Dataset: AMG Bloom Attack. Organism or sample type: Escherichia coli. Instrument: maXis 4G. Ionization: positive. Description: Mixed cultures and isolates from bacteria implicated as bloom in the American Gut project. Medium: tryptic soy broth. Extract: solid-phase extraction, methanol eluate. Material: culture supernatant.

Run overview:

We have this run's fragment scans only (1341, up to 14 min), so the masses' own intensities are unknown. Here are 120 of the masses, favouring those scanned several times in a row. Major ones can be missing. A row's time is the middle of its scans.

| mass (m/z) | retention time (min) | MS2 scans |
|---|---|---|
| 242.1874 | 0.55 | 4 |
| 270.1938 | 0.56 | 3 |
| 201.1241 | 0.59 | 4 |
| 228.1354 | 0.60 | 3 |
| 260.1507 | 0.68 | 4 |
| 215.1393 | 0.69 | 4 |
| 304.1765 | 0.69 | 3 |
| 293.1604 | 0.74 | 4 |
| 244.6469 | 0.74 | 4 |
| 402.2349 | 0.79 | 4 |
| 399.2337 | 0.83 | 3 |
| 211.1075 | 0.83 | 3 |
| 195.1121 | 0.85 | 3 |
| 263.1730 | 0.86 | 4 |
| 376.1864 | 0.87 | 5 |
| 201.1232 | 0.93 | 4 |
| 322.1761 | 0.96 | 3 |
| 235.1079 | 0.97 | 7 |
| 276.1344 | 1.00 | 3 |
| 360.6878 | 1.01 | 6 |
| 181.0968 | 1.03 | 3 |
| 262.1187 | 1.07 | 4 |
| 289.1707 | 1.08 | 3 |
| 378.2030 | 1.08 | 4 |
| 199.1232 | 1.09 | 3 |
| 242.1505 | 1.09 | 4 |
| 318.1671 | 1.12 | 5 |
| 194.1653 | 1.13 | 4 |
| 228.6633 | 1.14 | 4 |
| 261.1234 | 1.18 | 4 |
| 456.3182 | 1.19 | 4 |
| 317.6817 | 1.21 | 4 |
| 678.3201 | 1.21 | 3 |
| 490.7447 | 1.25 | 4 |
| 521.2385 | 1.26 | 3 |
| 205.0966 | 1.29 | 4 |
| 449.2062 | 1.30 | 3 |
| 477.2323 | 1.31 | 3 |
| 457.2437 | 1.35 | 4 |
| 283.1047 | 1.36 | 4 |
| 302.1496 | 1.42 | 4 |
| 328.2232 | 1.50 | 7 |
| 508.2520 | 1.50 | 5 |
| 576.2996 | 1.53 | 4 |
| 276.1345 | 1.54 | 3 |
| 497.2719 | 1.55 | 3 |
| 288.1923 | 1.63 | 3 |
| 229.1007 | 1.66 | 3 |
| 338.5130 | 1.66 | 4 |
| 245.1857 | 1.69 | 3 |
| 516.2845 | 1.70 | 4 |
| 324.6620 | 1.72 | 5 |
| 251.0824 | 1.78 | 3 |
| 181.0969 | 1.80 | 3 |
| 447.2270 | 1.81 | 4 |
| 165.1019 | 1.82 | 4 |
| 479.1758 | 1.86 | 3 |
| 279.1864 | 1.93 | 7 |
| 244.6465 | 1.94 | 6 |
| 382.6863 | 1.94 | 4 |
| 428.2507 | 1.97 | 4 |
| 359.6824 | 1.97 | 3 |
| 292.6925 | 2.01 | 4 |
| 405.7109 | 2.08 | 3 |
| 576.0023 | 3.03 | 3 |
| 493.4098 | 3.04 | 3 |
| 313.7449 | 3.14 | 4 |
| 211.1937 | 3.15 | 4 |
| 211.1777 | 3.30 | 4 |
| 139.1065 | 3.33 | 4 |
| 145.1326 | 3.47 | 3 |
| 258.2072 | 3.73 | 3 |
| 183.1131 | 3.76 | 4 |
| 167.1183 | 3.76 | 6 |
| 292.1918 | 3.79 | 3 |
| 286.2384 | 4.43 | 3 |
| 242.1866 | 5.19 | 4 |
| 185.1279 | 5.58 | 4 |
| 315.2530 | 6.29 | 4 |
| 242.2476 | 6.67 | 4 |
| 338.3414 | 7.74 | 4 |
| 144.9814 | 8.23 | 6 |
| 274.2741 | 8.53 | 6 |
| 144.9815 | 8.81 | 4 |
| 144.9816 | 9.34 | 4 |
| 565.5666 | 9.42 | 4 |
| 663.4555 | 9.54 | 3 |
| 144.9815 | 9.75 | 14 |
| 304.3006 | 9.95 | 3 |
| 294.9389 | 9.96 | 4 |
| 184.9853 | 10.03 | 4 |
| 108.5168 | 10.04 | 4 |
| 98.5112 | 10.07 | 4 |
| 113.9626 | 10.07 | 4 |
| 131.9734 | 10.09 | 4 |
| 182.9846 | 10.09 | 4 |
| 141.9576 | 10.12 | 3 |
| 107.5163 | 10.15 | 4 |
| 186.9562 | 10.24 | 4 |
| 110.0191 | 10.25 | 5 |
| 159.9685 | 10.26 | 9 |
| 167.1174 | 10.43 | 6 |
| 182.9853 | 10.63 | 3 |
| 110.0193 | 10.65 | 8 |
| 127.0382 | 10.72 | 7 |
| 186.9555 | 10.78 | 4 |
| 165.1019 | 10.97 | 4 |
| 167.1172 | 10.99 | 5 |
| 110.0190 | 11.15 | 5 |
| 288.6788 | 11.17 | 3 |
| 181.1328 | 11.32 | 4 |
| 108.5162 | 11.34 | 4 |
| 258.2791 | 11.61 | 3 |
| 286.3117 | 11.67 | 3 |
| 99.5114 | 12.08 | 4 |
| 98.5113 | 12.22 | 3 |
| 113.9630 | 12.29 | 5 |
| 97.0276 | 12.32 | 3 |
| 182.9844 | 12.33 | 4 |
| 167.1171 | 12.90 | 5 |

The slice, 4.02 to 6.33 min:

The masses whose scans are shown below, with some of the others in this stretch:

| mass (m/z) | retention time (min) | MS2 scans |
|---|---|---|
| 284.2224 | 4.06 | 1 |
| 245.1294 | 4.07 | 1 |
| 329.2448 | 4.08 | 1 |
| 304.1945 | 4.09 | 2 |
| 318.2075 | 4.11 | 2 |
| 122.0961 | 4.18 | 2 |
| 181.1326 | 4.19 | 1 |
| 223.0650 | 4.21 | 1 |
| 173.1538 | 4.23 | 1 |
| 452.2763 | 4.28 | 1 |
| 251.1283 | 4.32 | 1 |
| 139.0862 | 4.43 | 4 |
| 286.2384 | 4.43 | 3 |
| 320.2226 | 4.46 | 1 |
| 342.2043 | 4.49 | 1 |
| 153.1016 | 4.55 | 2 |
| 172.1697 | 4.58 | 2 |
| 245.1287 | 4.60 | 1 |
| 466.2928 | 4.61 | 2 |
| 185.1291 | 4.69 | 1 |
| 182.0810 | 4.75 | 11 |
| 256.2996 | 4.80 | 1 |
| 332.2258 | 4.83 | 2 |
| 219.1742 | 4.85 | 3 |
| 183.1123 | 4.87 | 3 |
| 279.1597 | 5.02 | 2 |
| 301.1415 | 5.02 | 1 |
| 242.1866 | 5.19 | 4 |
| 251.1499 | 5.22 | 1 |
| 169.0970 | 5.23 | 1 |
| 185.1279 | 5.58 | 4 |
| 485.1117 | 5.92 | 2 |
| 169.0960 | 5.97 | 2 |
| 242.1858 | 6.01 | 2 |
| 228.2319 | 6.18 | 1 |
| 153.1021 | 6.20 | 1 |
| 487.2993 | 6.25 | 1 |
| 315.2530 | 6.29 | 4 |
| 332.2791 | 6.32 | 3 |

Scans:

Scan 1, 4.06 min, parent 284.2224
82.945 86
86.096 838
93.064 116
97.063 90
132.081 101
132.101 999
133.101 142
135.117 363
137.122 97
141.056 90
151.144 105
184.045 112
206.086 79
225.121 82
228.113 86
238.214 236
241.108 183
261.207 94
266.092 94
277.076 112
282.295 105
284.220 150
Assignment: Ion C16H30NO3+, likely [M+H]+ of C16H29NO3; structure open. Likely class: Carboxylic acids and derivatives.
Peak formulas, by exact mass: 86.096: C5H12N+; 97.063: C6H9O+; 132.081: C9H10N+; 132.101: C6H14NO2+; 133.101: C10H13+; 135.117: C10H15+; 284.220: C16H30NO3+ precursor

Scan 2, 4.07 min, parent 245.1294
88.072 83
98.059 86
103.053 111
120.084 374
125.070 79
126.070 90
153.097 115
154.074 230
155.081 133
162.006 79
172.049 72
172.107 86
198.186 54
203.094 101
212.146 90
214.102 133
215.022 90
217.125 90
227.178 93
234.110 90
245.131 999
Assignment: Tentative composition C14H17N2O2+.

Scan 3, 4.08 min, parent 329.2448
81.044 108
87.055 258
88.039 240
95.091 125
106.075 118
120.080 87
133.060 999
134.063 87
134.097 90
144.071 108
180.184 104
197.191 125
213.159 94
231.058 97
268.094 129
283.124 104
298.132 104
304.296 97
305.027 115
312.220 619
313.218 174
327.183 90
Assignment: Tentative composition C17H33N2O4+. Likely class: Carboxylic acids and derivatives.
Peak formulas, by exact mass: 81.044: C4H5N2+; 87.055: C3H7N2O+; 88.039: C3H6NO2+; 120.080: C8H10N+; 133.060: C4H9N2O3+; 134.097: C9H12N+; 197.191: C13H25O+; 213.159: C11H21N2O2+

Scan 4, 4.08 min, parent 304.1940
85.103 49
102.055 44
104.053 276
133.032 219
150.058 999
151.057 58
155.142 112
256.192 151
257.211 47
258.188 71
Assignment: [M+H]+ of C15H29NO3S; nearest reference CCCCCCCCCC(=O)NC(CCSC)C(=O)O, or a close isomer.
Peak formulas, by exact mass: 85.103: C6H13+; 102.055: C4H8NO2+; 104.053: C4H10NS+; 133.032: C5H9O2S+; 150.058: C5H12NO2S+; 155.142: C10H19O+; 256.192: C14H26NO3+; 258.188: C14H28NOS+

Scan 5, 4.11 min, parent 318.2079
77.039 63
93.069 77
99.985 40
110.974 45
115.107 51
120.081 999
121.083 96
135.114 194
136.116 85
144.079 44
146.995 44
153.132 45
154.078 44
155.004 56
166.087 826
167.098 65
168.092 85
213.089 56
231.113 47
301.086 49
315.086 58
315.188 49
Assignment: The ion is C19H28NO3+. Likely class: Carboxylic acids and derivatives. This scan alone may not settle the call.
Peak formulas, by exact mass: 77.039: C6H5+; 93.069: C7H9+; 120.081: C8H10N+; 166.087: C9H12NO2+

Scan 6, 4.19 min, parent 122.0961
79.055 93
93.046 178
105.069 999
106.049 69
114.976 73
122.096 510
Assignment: The ion is C8H12N+.
Peak formulas, by exact mass: 79.055: C6H7+; 105.069: C8H9+; 122.096: C8H12N+ precursor

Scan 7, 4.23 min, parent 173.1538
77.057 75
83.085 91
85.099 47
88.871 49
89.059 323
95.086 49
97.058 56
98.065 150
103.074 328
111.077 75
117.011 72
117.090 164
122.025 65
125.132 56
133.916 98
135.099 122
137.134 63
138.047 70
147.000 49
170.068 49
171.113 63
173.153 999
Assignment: Ion C10H21O2+, likely [M+H]+ of C10H20O2; structure open.

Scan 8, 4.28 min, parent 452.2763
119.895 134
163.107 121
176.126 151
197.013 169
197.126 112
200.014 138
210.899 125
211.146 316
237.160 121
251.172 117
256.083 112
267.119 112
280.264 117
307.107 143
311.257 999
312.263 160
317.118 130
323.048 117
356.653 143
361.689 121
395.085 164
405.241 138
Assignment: Fragments are those of a lysophosphatidylethanolamine. Mass fits LPE 16:1, C21H42NO7P, as [M+H]+. The chain is known only by its carbons and double bonds.
Peak formulas, by exact mass: 211.146: C9H24O3P+; 237.160: C11H26O3P+; 280.264: C18H34NO+; 311.257: C19H35O3+; 405.241: C20H38O6P+

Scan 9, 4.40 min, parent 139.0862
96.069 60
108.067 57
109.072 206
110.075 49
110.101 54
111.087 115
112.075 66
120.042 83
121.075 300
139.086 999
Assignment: The ion is C7H11N2O+. This scan alone may not settle the call.

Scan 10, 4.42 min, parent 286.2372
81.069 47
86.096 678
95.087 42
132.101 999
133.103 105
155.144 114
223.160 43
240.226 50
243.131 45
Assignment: Tentatively 2-(decanoylamino)hexanoic acid, CCCCCCCCCC(=O)NC(CCCC)C(=O)O or a related isomer (C16H31NO3, [M+H]+). Likely class: Carboxylic acids and derivatives.
Peak formulas, by exact mass: 81.069: C6H9+; 86.096: C5H12N+; 95.087: C7H11+; 132.101: C6H14NO2+; 155.144: C10H19O+

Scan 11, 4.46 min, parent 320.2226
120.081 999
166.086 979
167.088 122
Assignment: Putatively Phe-C10:0 (C19H29NO3, [M+H]+): CCCCCCCCCC(=O)NC(Cc1ccccc1)C(=O)O.
Peak formulas, by exact mass: 120.081: C8H10N+ phenylalanine immonium; 166.086: C9H12NO2+ (piece *NC(Cc1ccccc1)C(=O)O)

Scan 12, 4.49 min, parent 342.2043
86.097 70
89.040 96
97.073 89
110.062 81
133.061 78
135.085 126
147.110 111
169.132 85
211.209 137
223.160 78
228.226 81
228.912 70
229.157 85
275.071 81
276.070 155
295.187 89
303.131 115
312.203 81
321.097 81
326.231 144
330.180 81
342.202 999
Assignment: Elutes with scan 11, and the two masses fit one molecule, C19H29NO3, as [M+H]+ there and [M+Na]+ here. So this ion is probably C19H29NNaO3+.

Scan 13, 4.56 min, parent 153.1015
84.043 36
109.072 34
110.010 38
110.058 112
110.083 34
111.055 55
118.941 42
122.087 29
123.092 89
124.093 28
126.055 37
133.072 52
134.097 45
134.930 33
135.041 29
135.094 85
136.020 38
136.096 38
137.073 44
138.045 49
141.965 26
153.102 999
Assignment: The ion is C8H13N2O+. This scan alone may not settle the call.

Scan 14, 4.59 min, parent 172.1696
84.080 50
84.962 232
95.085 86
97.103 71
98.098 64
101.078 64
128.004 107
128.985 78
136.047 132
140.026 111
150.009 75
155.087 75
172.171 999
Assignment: Tentative composition C10H22NO+.

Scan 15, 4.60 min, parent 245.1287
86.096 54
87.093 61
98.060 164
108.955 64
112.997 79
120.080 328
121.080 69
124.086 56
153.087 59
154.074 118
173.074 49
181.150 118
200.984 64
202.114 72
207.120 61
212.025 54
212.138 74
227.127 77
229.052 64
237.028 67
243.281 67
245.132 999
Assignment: Tentative formulas, best first: C14H17N2O2+ 0.37. Fragments with one fitting formula: 87.093 C4H11N2+, 86.096 C5H12N+. Possible markers: 86.096 (leucine or isoleucine immonium).

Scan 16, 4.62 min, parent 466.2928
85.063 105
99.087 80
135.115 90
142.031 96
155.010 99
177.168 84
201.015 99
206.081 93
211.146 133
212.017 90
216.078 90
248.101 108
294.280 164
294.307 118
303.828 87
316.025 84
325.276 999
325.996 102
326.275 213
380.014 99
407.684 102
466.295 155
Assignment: [M+H]+ of LPE 17:1, C22H44NO7P (rule-based lipid annotation).
Peak formulas, by exact mass: 85.063: C5H9O+; 135.115: C10H15+; 155.010: C3H8O5P+; 201.015: C4H10O7P+; 206.081: C11H12NO3+; 216.078: C9H15NO3P+; 294.280: C19H36NO+; 325.276: C20H37O3+; 466.295: C22H45NO7P+ precursor

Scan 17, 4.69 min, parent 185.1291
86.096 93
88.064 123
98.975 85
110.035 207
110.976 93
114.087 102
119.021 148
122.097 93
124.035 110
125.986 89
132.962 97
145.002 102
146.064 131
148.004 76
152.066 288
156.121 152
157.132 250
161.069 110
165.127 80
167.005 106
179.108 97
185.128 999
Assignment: Tentative composition C9H17N2O2+. This scan alone may not settle the call.

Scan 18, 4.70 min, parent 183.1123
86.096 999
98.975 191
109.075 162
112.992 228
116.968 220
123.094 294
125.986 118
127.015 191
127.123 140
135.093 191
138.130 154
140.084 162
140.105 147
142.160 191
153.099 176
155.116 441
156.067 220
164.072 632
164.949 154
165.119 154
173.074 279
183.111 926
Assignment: Tentative composition C9H15N2O2+. This scan alone may not settle the call.

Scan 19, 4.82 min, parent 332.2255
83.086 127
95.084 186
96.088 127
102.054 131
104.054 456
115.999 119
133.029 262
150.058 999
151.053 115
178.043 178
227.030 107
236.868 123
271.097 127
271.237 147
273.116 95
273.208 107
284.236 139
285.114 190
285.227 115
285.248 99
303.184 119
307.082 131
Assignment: [M+H]+ of C17H33NO3S; probably Met-C12:0, CCCCCCCCCCCC(=O)NC(CCSC)C(=O)O or a near isomer.

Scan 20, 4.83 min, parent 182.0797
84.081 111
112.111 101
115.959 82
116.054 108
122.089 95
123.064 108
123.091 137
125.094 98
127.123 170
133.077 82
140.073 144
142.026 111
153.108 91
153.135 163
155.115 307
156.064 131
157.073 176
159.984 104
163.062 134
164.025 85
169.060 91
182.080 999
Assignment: Tentative composition C9H12NO3+. This scan alone may not settle the call.

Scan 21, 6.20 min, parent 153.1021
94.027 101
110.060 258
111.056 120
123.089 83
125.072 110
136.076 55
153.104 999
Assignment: Ion C8H13N2O+, likely [M+H]+ of C8H12N2O; structure open.
Peak formulas, by exact mass: 110.060: C6H8NO+; 111.056: C5H7N2O+; 125.072: C6H9N2O+; 136.076: C8H10NO+; 153.104: C8H13N2O+ precursor
Possible structures for C8H12N2O [M+H]+ (probability): 12% 4-(2-aminoethoxy)aniline, NCCOc1ccc(N)cc1; 88% not listed

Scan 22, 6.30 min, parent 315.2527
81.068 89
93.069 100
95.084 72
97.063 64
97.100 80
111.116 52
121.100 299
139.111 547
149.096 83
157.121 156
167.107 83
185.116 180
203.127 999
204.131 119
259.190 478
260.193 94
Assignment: [M+H]+, C18H34O4, CCCCOC(=O)CCCCCCCCC(=O)OCCCC, Dibutyl sebacate [level 2]. Class: Lipids and lipid-like molecules / Fatty Acyls.
Peak formulas, by exact mass: 81.068: C6H9+; 93.069: C7H9+; 97.063: C6H9O+; 97.100: C7H13+; 111.116: C8H15+; 121.100: C9H13+; 139.111: C9H15O+; 149.096: C10H13O+; 157.121: C9H17O2+ (piece *CCCCC(=O)OCCCC); 167.107: C10H15O2+; 185.116: C10H17O3+; 203.127: C10H19O4+; 259.190: C14H27O4+ (piece *OC(=O)CCCCCCCCC(=O)OCCCC)

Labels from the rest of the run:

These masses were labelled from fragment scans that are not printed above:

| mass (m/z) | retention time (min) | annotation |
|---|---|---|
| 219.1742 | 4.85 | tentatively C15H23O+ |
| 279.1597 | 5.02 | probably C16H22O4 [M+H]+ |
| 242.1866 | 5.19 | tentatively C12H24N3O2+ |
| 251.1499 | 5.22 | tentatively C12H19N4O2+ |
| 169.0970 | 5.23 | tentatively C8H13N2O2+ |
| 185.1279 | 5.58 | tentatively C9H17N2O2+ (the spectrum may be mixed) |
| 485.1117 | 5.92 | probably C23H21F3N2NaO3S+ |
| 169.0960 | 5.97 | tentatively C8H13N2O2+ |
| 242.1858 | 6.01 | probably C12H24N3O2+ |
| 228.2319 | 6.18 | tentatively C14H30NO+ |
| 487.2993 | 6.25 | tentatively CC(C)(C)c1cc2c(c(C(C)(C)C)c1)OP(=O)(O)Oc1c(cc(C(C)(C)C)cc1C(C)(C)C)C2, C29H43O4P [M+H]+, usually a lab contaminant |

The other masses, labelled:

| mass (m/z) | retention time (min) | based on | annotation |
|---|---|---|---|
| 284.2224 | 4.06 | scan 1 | probably C16H29NO3 [M+H]+ |
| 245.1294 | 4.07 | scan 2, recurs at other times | tentatively C14H17N2O2+ (perhaps background, or a peak's tail) |
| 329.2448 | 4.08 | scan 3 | tentatively C17H33N2O4+ |
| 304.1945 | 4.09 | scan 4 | tentatively CCCCCCCCCC(=O)NC(CCSC)C(=O)O or an isomer, C15H29NO3S [M+H]+ |
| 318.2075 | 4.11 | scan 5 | probably C19H28NO3+ |
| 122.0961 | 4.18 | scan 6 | C8H12N+ |
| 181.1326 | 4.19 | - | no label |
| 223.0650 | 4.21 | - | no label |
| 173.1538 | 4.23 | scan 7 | probably C10H20O2 [M+H]+ |
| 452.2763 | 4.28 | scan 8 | LPE 16:1, C21H42NO7P [M+H]+ |
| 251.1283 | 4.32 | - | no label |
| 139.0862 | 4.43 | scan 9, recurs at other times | probably C7H11N2O+ (perhaps background, or a peak's tail) |
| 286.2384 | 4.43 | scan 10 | tentatively 2-(decanoylamino)hexanoic acid or an isomer, C16H31NO3 [M+H]+ |
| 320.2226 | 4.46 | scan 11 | putatively Phe-C10:0, C19H29NO3 [M+H]+ |
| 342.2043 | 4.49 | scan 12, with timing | probably [M+Na]+ of the molecule that gives 320.2226 (putatively Phe-C10:0) |
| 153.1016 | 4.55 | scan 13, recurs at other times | probably C8H13N2O+ (perhaps background, or a peak's tail) |
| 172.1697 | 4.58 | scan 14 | tentatively C10H22NO+ |
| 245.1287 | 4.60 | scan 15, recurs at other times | no label (perhaps background, or a peak's tail) |
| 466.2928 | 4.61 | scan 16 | LPE 17:1, C22H44NO7P [M+H]+ |
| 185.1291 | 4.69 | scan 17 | tentatively C9H17N2O2+ |
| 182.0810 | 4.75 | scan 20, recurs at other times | tentatively C9H12NO3+ (perhaps background, or a peak's tail) |
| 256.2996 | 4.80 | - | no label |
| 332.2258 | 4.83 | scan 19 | likely Met-C12:0 or an isomer, C17H33NO3S [M+H]+ |
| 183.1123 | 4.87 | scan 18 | tentatively C9H15N2O2+ |
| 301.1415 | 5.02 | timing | probably [M+Na]+ of the molecule that gives 279.1597 (C16H22O4) |
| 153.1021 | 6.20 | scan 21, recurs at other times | probably C8H12N2O [M+H]+ (perhaps background, or a peak's tail) |
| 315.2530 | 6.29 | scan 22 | putatively Dibutyl sebacate, C18H34O4 [M+H]+, usually a lab contaminant |
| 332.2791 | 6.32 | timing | probably [M+NH4]+ of the molecule that gives 315.2530 (putatively Dibutyl sebacate), usually a lab contaminant |

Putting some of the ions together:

- At 4.46 min, 2 masses probably come from one molecule, putatively Phe-C10:0 (C19H29NO3): 320.2226 [M+H]+ and 342.2043 [M+Na]+.
- At 5.02 min, 2 masses probably come from one molecule, C16H22O4: 279.1597 [M+H]+ and 301.1415 [M+Na]+.
- At 6.29 min, 2 masses probably come from one molecule, putatively Dibutyl sebacate (C18H34O4), usually a lab contaminant: 315.2530 [M+H]+ and 332.2791 [M+NH4]+.